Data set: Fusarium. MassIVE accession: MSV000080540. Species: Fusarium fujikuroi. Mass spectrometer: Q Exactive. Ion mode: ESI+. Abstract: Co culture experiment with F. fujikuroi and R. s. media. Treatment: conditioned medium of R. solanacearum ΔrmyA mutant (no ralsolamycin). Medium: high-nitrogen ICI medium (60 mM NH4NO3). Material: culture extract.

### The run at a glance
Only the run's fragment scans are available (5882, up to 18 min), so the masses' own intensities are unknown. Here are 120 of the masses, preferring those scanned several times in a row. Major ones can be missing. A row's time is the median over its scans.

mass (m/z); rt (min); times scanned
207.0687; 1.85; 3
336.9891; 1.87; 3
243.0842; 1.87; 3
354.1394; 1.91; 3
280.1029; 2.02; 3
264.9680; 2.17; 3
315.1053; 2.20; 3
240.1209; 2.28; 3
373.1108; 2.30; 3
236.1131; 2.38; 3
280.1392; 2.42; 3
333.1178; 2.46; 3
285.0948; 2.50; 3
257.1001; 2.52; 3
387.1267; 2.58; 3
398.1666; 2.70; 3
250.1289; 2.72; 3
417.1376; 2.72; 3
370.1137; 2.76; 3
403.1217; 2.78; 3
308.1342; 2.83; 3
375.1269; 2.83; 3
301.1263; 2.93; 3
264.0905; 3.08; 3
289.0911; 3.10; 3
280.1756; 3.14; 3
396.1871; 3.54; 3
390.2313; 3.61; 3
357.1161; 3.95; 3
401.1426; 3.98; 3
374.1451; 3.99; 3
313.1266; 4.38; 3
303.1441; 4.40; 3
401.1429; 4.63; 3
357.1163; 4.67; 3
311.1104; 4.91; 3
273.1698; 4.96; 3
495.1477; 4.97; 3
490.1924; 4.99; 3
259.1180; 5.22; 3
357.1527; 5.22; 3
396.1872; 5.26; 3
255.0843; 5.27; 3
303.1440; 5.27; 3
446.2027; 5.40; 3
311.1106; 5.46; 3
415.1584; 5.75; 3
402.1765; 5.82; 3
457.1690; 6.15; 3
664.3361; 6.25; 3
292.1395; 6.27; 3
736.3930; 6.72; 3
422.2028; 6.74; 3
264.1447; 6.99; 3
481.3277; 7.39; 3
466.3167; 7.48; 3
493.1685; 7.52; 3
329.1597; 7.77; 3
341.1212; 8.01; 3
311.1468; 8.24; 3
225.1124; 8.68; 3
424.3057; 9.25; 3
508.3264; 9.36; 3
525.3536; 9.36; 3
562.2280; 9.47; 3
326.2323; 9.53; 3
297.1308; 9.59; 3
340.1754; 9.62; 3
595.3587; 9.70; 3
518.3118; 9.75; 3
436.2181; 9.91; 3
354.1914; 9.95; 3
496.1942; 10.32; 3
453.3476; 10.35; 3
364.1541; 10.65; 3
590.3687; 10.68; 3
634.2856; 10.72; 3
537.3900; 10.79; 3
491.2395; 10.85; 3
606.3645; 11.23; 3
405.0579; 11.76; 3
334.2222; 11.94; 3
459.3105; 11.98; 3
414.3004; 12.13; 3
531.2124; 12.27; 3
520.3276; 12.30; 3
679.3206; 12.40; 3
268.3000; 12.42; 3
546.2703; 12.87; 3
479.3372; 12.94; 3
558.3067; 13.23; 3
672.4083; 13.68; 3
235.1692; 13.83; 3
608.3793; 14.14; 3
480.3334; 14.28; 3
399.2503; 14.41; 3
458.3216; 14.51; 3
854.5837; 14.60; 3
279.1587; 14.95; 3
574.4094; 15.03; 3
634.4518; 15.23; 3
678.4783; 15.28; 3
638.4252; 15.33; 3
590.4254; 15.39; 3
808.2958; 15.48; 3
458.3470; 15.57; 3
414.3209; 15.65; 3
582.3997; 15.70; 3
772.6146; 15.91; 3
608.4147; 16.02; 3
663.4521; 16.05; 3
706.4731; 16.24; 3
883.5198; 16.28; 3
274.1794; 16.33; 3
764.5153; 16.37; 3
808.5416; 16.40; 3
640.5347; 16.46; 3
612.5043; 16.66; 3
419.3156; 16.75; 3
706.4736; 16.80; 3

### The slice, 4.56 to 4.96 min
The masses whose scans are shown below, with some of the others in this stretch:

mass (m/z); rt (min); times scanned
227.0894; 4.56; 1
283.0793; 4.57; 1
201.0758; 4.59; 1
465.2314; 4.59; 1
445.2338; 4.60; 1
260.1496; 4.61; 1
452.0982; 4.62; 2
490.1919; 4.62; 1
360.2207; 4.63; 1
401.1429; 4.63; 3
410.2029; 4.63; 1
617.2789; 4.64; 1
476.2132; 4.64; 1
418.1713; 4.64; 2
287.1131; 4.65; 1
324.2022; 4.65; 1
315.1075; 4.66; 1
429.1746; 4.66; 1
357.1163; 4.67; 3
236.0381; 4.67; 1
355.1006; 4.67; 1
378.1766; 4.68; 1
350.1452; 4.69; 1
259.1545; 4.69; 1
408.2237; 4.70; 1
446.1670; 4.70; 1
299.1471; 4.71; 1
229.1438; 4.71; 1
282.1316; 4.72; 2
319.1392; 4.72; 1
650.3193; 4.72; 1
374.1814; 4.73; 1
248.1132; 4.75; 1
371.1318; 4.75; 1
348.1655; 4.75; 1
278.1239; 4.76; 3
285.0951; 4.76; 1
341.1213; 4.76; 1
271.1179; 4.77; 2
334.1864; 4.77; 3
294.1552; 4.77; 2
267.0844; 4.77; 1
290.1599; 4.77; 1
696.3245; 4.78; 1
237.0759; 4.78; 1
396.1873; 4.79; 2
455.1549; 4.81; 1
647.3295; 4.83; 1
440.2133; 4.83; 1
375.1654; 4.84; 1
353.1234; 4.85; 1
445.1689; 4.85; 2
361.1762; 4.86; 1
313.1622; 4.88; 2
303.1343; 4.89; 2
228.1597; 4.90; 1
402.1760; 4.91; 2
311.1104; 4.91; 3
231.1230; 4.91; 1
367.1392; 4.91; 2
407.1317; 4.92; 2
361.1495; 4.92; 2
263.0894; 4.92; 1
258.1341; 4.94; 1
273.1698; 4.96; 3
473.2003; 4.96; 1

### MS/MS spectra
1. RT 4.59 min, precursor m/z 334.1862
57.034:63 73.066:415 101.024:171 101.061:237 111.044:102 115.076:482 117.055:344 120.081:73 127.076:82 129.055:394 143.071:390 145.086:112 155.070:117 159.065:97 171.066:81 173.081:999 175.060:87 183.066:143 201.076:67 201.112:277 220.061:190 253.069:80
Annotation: Ion formula probably C15H28NO7+. Confidence 0.64.
Peak assignments: 201.112 C10H17O4+ (C5H11NO3 lost); 201.076 C9H13O5+ (C6H15NO2 lost); 183.066 C9H11O4+; 175.060 C7H11O5+ (C8H17NO2 lost); 173.081 C8H13O4+ (C7H15NO3 lost); 171.066 C8H11O4+ (C7H17NO3 lost); 159.065 C7H11O4+ (C8H17NO3 lost); 155.070 C8H11O3+ (C7H17NO4 lost); 145.086 C7H13O3+ (C8H15NO4 lost); 129.055 C6H9O3+; 127.076 C7H11O2+; 117.055 C5H9O3+; 115.076 C6H11O2+; 111.044 C6H7O2+; 101.061 C5H9O2+; 101.024 C4H5O3+; 73.066 C4H9O+; 57.034 C3H5O+

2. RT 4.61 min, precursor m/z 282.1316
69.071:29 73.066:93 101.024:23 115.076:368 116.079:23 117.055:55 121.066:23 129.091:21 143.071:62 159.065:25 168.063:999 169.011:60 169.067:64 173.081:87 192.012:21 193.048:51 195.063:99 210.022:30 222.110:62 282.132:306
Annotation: Ion formula probably C12H21NNaO5+. Confidence 0.63. Likely class: Carboxylic acids and derivatives.
Peak assignments: 282.132 C12H21NNaO5+ precursor; 222.110 C10H17NNaO3+ (C2H4O2 lost); 195.063 C8H12NaO4+ (C4H9NO lost); 193.048 C8H10NaO4+ (C4H11NO lost); 173.081 C8H13O4+ (C4H8NNaO lost); 169.011 C5H6NaO5+ (C7H15N lost); 168.063 C6H11NNaO3+ (C6H10O2 lost); 117.055 C5H9O3+ (C7H12NNaO2 lost); 115.076 C6H11O2+ (C6H10NNaO3 lost); 73.066 C4H9O+

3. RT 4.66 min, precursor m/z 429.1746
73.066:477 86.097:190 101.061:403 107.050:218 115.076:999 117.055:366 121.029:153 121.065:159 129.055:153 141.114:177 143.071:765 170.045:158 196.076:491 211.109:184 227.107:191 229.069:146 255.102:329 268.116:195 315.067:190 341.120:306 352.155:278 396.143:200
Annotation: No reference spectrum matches. Ranked ion formulas (unconfirmed): C14H30N4O9P+ 0.08. Low-mass fragments fit 117.055 C5H9O3+, 101.061 C5H9O2+, 86.097 C5H12N+, 73.066 C4H9O+. Often a marker: 86.097 (leucine or isoleucine immonium); isomers are possible.

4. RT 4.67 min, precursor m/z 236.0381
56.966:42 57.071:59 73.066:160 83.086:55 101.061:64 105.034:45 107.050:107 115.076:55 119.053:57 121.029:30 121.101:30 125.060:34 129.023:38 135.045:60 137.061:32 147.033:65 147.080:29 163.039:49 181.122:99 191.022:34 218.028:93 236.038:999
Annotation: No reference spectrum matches. No formula scored well. Losses from the precursor: H2O to 218.028. Low-mass fragments fit 137.061 C8H9O2+.

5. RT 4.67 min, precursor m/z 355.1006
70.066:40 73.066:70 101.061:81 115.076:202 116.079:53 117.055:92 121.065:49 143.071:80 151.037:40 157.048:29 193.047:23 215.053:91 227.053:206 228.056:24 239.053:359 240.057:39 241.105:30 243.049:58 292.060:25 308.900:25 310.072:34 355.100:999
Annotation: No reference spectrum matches. No formula scored well. Low-mass fragments fit 117.055 C5H9O3+, 101.061 C5H9O2+, 73.066 C4H9O+, 70.066 C4H8N+.

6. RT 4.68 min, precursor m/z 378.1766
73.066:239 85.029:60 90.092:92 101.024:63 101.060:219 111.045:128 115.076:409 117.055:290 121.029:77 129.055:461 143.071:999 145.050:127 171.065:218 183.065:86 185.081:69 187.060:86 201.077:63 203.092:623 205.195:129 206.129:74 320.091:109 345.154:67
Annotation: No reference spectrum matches. Ranked ion formulas (unconfirmed): C16H28NO9+ 0.71. If C16H28NO9+: assigned ions: 203.092 C9H15O5+, 201.077 C9H13O5+, 187.060 C8H11O5+, 185.081 C9H13O4+, 183.065 C9H11O4+, 171.065 C8H11O4+, 145.050 C6H9O4+, 129.055 C6H9O3+, 121.029 C7H5O2+, 117.055 C5H9O3+, 115.076 C6H11O2+, 111.045 C6H7O2+, 101.060 C5H9O2+, 101.024 C4H5O3+, 85.029 C4H5O2+, 73.066 C4H9O+.

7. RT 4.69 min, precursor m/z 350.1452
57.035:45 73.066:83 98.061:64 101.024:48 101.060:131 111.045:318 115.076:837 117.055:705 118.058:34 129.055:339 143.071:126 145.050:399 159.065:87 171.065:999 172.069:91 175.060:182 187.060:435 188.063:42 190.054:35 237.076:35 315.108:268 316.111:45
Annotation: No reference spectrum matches. No formula scored well. Low-mass fragments fit 117.055 C5H9O3+, 101.060 C5H9O2+, 98.061 C5H8NO+, 73.066 C4H9O+.

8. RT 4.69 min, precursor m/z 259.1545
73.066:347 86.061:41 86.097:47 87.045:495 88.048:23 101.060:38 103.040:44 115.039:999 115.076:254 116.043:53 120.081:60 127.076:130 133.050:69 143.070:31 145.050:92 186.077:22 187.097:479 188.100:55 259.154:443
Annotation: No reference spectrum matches. Ranked ion formulas (unconfirmed): C13H23O5+ 0.67. The first would be C13H22O5 as [M+H]+. If C13H23O5+: fragments: 187.097 C9H15O4+, 145.050 C6H9O4+, 133.050 C5H9O4+, 127.076 C7H11O2+, 115.076 C6H11O2+, 115.039 C5H7O3+, 103.040 C4H7O3+, 87.045 C4H7O2+, 73.066 C4H9O+.

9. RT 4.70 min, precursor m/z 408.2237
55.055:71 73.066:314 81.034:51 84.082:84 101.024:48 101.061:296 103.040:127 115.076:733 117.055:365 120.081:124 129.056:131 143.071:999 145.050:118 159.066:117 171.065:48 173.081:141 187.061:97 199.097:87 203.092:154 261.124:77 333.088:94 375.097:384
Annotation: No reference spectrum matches. No formula scored well. Low-mass fragments fit 129.056 C6H9O3+, 120.081 C8H10N+, 117.055 C5H9O3+, 103.040 C4H7O3+, 101.061 C5H9O2+, 84.082 C5H10N+, 81.034 C5H5O+, 73.066 C4H9O+, 55.055 C4H7+.

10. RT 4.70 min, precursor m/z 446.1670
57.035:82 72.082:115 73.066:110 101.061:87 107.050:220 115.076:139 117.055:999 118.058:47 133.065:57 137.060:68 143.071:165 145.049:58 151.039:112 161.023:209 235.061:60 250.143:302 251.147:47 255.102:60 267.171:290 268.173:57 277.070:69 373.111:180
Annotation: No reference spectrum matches. No formula scored well. Low-mass fragments fit 117.055 C5H9O3+, 101.061 C5H9O2+, 73.066 C4H9O+, 72.082 C4H10N+, 57.035 C3H5O+.

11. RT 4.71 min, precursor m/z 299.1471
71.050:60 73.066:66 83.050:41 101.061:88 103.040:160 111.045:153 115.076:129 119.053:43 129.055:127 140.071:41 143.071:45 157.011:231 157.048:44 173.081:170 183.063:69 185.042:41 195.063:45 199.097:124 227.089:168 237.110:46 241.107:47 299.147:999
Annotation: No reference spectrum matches. No formula scored well. Low-mass fragments fit 103.040 C4H7O3+, 101.061 C5H9O2+, 83.050 C5H7O+, 73.066 C4H9O+, 71.050 C4H7O+.

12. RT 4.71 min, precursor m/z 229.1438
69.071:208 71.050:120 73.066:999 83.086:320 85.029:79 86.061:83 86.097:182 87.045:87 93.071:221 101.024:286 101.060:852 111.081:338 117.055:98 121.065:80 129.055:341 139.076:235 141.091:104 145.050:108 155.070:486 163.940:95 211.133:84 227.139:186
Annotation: Precursor ion composition C12H21O4+; no structure assigned.
Peak assignments: 211.133 C12H19O3+ (H2O lost); 155.070 C8H11O3+ (C4H10O lost); 145.050 C6H9O4+ (C6H12 lost); 141.091 C8H13O2+ (C4H8O2 lost); 139.076 C8H11O2+ (C4H10O2 lost); 129.055 C6H9O3+ (C6H12O lost); 121.065 C8H9O+; 117.055 C5H9O3+ (C7H12O lost); 111.081 C7H11O+ (C5H10O3 lost); 101.060 C5H9O2+ (C7H12O2 lost); 101.024 C4H5O3+ (C8H16O lost); 93.071 C7H9+ (C5H12O4 lost); 87.045 C4H7O2+ (C8H14O2 lost); 85.029 C4H5O2+ (C8H16O2 lost); 83.086 C6H11+ (C6H10O4 lost); 73.066 C4H9O+ (C8H12O3 lost); 71.050 C4H7O+ (C8H14O3 lost); 69.071 C5H9+ (C7H12O4 lost)

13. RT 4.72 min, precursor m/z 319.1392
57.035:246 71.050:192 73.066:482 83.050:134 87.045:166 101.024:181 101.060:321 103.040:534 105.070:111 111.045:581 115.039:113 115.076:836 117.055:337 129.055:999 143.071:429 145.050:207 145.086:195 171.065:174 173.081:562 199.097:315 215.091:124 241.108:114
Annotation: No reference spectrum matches. Ranked ion formulas (unconfirmed): C14H23O8+ 0.80; C15H19N4O4+ 0.18. The first would be C14H22O8 as [M+H]+. If C14H23O8+: assigned ions: 241.108 C12H17O5+, 215.091 C10H15O5+, 199.097 C10H15O4+, 173.081 C8H13O4+, 171.065 C8H11O4+, 145.086 C7H13O3+, 145.050 C6H9O4+, 129.055 C6H9O3+, 117.055 C5H9O3+, 115.076 C6H11O2+, 115.039 C5H7O3+, 111.045 C6H7O2+, 105.070 C8H9+, 103.040 C4H7O3+, 101.060 C5H9O2+, 101.024 C4H5O3+, 87.045 C4H7O2+, 83.050 C5H7O+, 73.066 C4H9O+, 71.050 C4H7O+, 57.035 C3H5O+. Losses from the precursor: C6H10O4 to 173.081.

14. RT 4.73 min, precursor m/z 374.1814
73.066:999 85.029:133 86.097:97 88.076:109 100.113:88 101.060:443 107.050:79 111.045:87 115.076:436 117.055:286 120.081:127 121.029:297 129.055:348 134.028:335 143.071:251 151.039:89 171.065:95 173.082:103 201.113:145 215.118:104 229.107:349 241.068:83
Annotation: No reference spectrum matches. Ranked ion formulas (unconfirmed): C17H28NO8+ 0.68. If C17H28NO8+: fragments: 229.107 C11H17O5+, 201.113 C10H17O4+, 173.082 C8H13O4+, 171.065 C8H11O4+, 151.039 C8H7O3+, 129.055 C6H9O3+, 121.029 C7H5O2+, 117.055 C5H9O3+, 115.076 C6H11O2+, 111.045 C6H7O2+, 107.050 C7H7O+, 101.060 C5H9O2+, 85.029 C4H5O2+, 73.066 C4H9O+.

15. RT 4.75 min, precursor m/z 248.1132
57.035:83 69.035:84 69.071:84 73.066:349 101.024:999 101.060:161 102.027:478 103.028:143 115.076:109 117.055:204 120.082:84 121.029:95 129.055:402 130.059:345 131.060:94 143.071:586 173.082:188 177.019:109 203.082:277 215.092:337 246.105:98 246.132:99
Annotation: Ion formula probably C10H18NO6+. Confidence 0.66.
Peak assignments: 173.082 C8H13O4+ (C2H5NO2 lost); 129.055 C6H9O3+ (C4H9NO3 lost); 121.029 C7H5O2+; 120.082 C8H10N+; 117.055 C5H9O3+ (C5H9NO3 lost); 115.076 C6H11O2+ (C4H7NO4 lost); 101.060 C5H9O2+ (C5H9NO4 lost); 101.024 C4H5O3+ (C6H13NO3 lost); 73.066 C4H9O+ (C6H9NO5 lost); 69.071 C5H9+ (C5H9NO6 lost); 69.035 C4H5O+ (C6H13NO5 lost); 57.035 C3H5O+ (C7H13NO5 lost)

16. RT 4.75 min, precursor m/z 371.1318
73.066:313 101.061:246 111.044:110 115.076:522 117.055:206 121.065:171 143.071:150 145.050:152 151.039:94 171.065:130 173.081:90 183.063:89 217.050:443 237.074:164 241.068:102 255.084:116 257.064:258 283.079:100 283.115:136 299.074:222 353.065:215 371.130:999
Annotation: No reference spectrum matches. No formula scored well. Low-mass fragments fit 117.055 C5H9O3+, 101.061 C5H9O2+, 73.066 C4H9O+.

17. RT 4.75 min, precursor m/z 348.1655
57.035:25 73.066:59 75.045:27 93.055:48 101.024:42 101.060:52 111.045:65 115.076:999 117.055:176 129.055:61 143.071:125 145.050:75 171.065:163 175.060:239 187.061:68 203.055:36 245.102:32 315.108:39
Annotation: Ion formula probably C15H26NO8+. Confidence 0.53.
Peak assignments: 187.061 C8H11O5+ (C7H15NO3 lost); 175.060 C7H11O5+ (C8H15NO3 lost); 171.065 C8H11O4+ (C7H15NO4 lost); 145.050 C6H9O4+; 129.055 C6H9O3+; 117.055 C5H9O3+; 115.076 C6H11O2+; 111.045 C6H7O2+; 101.060 C5H9O2+; 101.024 C4H5O3+; 93.055 C3H9O3+; 73.066 C4H9O+

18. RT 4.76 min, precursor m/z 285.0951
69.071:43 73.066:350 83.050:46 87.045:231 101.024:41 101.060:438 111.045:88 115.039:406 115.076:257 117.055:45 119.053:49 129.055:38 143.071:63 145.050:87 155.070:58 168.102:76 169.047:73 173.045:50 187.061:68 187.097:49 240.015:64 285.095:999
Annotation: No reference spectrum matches. Ranked ion formulas (unconfirmed): C13H17O7+ 0.20. Low-mass fragments fit 117.055 C5H9O3+, 115.039 C5H7O3+, 101.060 C5H9O2+, 101.024 C4H5O3+, 87.045 C4H7O2+, 83.050 C5H7O+, 73.066 C4H9O+, 69.071 C5H9+.

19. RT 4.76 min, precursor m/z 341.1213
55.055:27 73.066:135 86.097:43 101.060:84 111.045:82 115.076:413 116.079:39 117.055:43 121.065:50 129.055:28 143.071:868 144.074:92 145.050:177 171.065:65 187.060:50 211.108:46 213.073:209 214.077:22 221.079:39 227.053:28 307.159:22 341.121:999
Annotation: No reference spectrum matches. No formula scored well. Low-mass fragments fit 101.060 C5H9O2+, 73.066 C4H9O+.

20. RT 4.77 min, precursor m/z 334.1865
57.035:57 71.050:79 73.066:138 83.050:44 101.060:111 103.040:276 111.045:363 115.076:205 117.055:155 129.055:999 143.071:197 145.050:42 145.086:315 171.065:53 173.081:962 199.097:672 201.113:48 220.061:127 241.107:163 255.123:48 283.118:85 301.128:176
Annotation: Likely formula C15H24O7 ([M+NH4]+, ion C15H28NO7+). Confidence 0.86.
Peak assignments: 255.123 C13H19O5+; 241.107 C12H17O5+; 201.113 C10H17O4+ (C5H11NO3 lost); 199.097 C10H15O4+ (C5H13NO3 lost); 173.081 C8H13O4+ (C7H15NO3 lost); 171.065 C8H11O4+ (C7H17NO3 lost); 145.086 C7H13O3+ (C8H15NO4 lost); 145.050 C6H9O4+ (C9H19NO3 lost); 129.055 C6H9O3+; 117.055 C5H9O3+; 115.076 C6H11O2+; 111.045 C6H7O2+; 103.040 C4H7O3+; 101.060 C5H9O2+; 83.050 C5H7O+; 73.066 C4H9O+; 71.050 C4H7O+; 57.035 C3H5O+

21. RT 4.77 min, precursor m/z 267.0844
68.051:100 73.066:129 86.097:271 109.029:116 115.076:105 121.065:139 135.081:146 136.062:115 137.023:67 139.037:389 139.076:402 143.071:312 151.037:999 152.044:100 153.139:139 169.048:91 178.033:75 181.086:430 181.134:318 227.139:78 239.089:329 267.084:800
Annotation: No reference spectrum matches. No formula scored well. Low-mass fragments fit 86.097 C5H12N+, 73.066 C4H9O+, 68.051 C4H6N+. Often a marker: 86.097 (leucine or isoleucine immonium); isomers are possible.

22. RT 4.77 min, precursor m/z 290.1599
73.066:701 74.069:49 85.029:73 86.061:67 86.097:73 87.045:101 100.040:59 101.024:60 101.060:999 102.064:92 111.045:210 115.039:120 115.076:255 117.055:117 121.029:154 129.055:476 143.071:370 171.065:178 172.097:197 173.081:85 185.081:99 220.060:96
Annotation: Likely formula C13H20O6 ([M+NH4]+, ion C13H24NO6+). Confidence 0.82.
Peak assignments: 185.081 C9H13O4+ (C4H11NO2 lost); 173.081 C8H13O4+ (C5H11NO2 lost); 172.097 C8H14NO3+ (C5H10O3 lost); 171.065 C8H11O4+ (C5H13NO2 lost); 129.055 C6H9O3+ (C7H15NO3 lost); 121.029 C7H5O2+; 117.055 C5H9O3+ (C8H15NO3 lost); 115.076 C6H11O2+ (C7H13NO4 lost); 115.039 C5H7O3+ (C8H17NO3 lost); 111.045 C6H7O2+ (C7H17NO4 lost); 101.060 C5H9O2+ (C8H15NO4 lost); 101.024 C4H5O3+ (C9H19NO3 lost); 87.045 C4H7O2+; 85.029 C4H5O2+; 73.066 C4H9O+

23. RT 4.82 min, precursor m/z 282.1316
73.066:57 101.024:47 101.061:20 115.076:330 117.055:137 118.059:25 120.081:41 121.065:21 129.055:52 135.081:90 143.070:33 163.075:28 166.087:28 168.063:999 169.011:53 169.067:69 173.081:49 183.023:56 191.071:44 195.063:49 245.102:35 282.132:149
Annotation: Ion formula probably C12H21NNaO5+. Confidence 0.63. Likely class: Carboxylic acids and derivatives.
Peak assignments: 282.132 C12H21NNaO5+ precursor; 195.063 C8H12NaO4+ (C4H9NO lost); 191.071 C11H11O3+; 173.081 C8H13O4+ (C4H8NNaO lost); 169.011 C5H6NaO5+ (C7H15N lost); 168.063 C6H11NNaO3+ (C6H10O2 lost); 135.081 C9H11O+; 129.055 C6H9O3+ (C6H12NNaO2 lost); 120.081 C8H10N+; 117.055 C5H9O3+ (C7H12NNaO2 lost); 115.076 C6H11O2+ (C6H10NNaO3 lost); 101.024 C4H5O3+ (C8H16NNaO2 lost); 73.066 C4H9O+

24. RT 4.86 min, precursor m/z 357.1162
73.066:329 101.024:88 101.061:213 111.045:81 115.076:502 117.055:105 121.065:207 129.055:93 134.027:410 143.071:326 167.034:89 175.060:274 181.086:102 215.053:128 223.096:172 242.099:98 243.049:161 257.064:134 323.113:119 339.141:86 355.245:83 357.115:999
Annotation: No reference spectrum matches. No formula scored well. Losses from the precursor: C6H8O6 to 181.086. Low-mass fragments fit 117.055 C5H9O3+, 101.061 C5H9O2+, 101.024 C4H5O3+, 73.066 C4H9O+.

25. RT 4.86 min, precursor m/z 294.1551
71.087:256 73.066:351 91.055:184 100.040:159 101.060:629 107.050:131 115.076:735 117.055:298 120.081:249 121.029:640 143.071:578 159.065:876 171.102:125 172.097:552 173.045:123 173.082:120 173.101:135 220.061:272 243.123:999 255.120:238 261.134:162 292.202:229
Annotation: Ion formula probably C12H24NO7+. This scan alone may not settle the call. Confidence 0.88.
Peak assignments: 173.082 C8H13O4+ (C4H11NO3 lost); 172.097 C8H14NO3+ (C4H10O4 lost); 171.102 C9H15O3+ (C3H9NO4 lost); 159.065 C7H11O4+ (C5H13NO3 lost); 121.029 C7H5O2+; 117.055 C5H9O3+ (C7H15NO4 lost); 115.076 C6H11O2+ (C6H13NO5 lost); 107.050 C7H7O+; 101.060 C5H9O2+ (C7H15NO5 lost); 91.055 C7H7+; 73.066 C4H9O+; 71.087 C5H11+

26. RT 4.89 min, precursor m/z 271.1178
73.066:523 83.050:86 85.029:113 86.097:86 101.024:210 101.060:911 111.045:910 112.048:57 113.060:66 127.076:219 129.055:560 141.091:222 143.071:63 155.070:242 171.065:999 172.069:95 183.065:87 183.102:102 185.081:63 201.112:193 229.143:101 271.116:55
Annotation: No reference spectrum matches. Ranked ion formulas (unconfirmed): C13H19O6+ 0.79. The first would be C13H18O6 as [M+H]+. If C13H19O6+: fragments: 201.112 C10H17O4+, 185.081 C9H13O4+, 183.102 C10H15O3+, 183.065 C9H11O4+, 171.065 C8H11O4+, 155.070 C8H11O3+, 141.091 C8H13O2+, 129.055 C6H9O3+, 127.076 C7H11O2+, 113.060 C6H9O2+, 111.045 C6H7O2+, 101.060 C5H9O2+, 101.024 C4H5O3+, 85.029 C4H5O2+, 83.050 C5H7O+, 73.066 C4H9O+.

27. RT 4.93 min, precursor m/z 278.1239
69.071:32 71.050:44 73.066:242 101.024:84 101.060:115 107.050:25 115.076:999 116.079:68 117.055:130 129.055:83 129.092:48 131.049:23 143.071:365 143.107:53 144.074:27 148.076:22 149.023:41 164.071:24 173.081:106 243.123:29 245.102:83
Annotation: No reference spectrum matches. Ranked ion formulas (unconfirmed): C11H20NO7+ 0.70. The first would be C11H19NO7 as [M+H]+. If C11H20NO7+: assigned product ions: 173.081 C8H13O4+, 149.023 C8H5O3+, 143.107 C8H15O2+, 129.092 C7H13O2+, 129.055 C6H9O3+, 117.055 C5H9O3+, 115.076 C6H11O2+, 101.060 C5H9O2+, 101.024 C4H5O3+, 73.066 C4H9O+, 71.050 C4H7O+.

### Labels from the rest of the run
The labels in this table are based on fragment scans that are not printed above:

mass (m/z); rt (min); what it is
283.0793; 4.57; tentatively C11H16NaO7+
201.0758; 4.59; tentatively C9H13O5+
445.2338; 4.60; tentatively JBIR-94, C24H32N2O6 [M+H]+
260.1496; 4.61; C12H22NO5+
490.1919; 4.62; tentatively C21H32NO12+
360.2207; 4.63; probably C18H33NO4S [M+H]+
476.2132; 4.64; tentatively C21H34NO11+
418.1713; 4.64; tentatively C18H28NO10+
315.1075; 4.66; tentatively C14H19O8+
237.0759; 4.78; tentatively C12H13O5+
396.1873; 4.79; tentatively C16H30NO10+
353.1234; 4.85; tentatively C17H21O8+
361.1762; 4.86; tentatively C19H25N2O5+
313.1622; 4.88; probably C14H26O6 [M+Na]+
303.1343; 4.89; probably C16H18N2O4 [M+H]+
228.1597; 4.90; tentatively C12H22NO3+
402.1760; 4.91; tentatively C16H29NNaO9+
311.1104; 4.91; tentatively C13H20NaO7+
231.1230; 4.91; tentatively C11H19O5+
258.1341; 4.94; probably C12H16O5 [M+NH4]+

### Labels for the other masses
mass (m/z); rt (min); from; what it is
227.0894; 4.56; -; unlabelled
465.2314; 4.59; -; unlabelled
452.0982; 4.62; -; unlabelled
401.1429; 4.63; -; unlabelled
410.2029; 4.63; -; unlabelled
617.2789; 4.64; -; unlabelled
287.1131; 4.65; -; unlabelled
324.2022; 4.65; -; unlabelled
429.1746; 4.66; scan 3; unlabelled
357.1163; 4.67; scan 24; unlabelled
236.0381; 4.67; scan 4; unlabelled
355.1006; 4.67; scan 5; unlabelled
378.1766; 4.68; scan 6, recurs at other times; unlabelled (perhaps background, or a peak's tail)
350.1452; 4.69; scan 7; unlabelled
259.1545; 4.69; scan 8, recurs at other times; unlabelled (perhaps background, or a peak's tail)
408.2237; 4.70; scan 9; unlabelled
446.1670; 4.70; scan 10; unlabelled
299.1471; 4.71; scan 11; unlabelled
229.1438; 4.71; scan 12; C12H21O4+
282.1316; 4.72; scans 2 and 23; tentatively C12H21NNaO5+
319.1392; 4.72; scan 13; unlabelled
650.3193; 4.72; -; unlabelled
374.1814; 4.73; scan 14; unlabelled
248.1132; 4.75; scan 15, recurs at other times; tentatively C10H18NO6+ (perhaps background, or a peak's tail)
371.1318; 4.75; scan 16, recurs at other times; unlabelled (perhaps background, or a peak's tail)
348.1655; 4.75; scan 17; tentatively C15H26NO8+
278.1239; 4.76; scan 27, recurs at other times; unlabelled (perhaps background, or a peak's tail)
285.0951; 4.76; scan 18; unlabelled
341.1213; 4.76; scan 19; unlabelled
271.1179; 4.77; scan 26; unlabelled
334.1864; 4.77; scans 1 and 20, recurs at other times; probably C15H24O7 [M+NH4]+ (perhaps background, or a peak's tail)
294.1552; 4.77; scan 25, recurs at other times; tentatively C12H24NO7+ (perhaps background, or a peak's tail)
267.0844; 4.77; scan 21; unlabelled
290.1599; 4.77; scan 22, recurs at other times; probably C13H20O6 [M+NH4]+ (perhaps background, or a peak's tail)
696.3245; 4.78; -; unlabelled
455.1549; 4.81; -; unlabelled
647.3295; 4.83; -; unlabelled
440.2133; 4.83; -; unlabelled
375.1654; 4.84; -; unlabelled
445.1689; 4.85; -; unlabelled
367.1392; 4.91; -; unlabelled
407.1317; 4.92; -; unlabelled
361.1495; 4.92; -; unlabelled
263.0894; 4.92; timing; probably [M+Na]+ of the molecule that gives 258.1341 (C12H16O5)
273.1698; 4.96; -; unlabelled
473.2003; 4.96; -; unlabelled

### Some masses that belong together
- At 4.94 min, 2 masses probably come from one molecule, C12H16O5: 258.1341 [M+NH4]+ and 263.0894 [M+Na]+.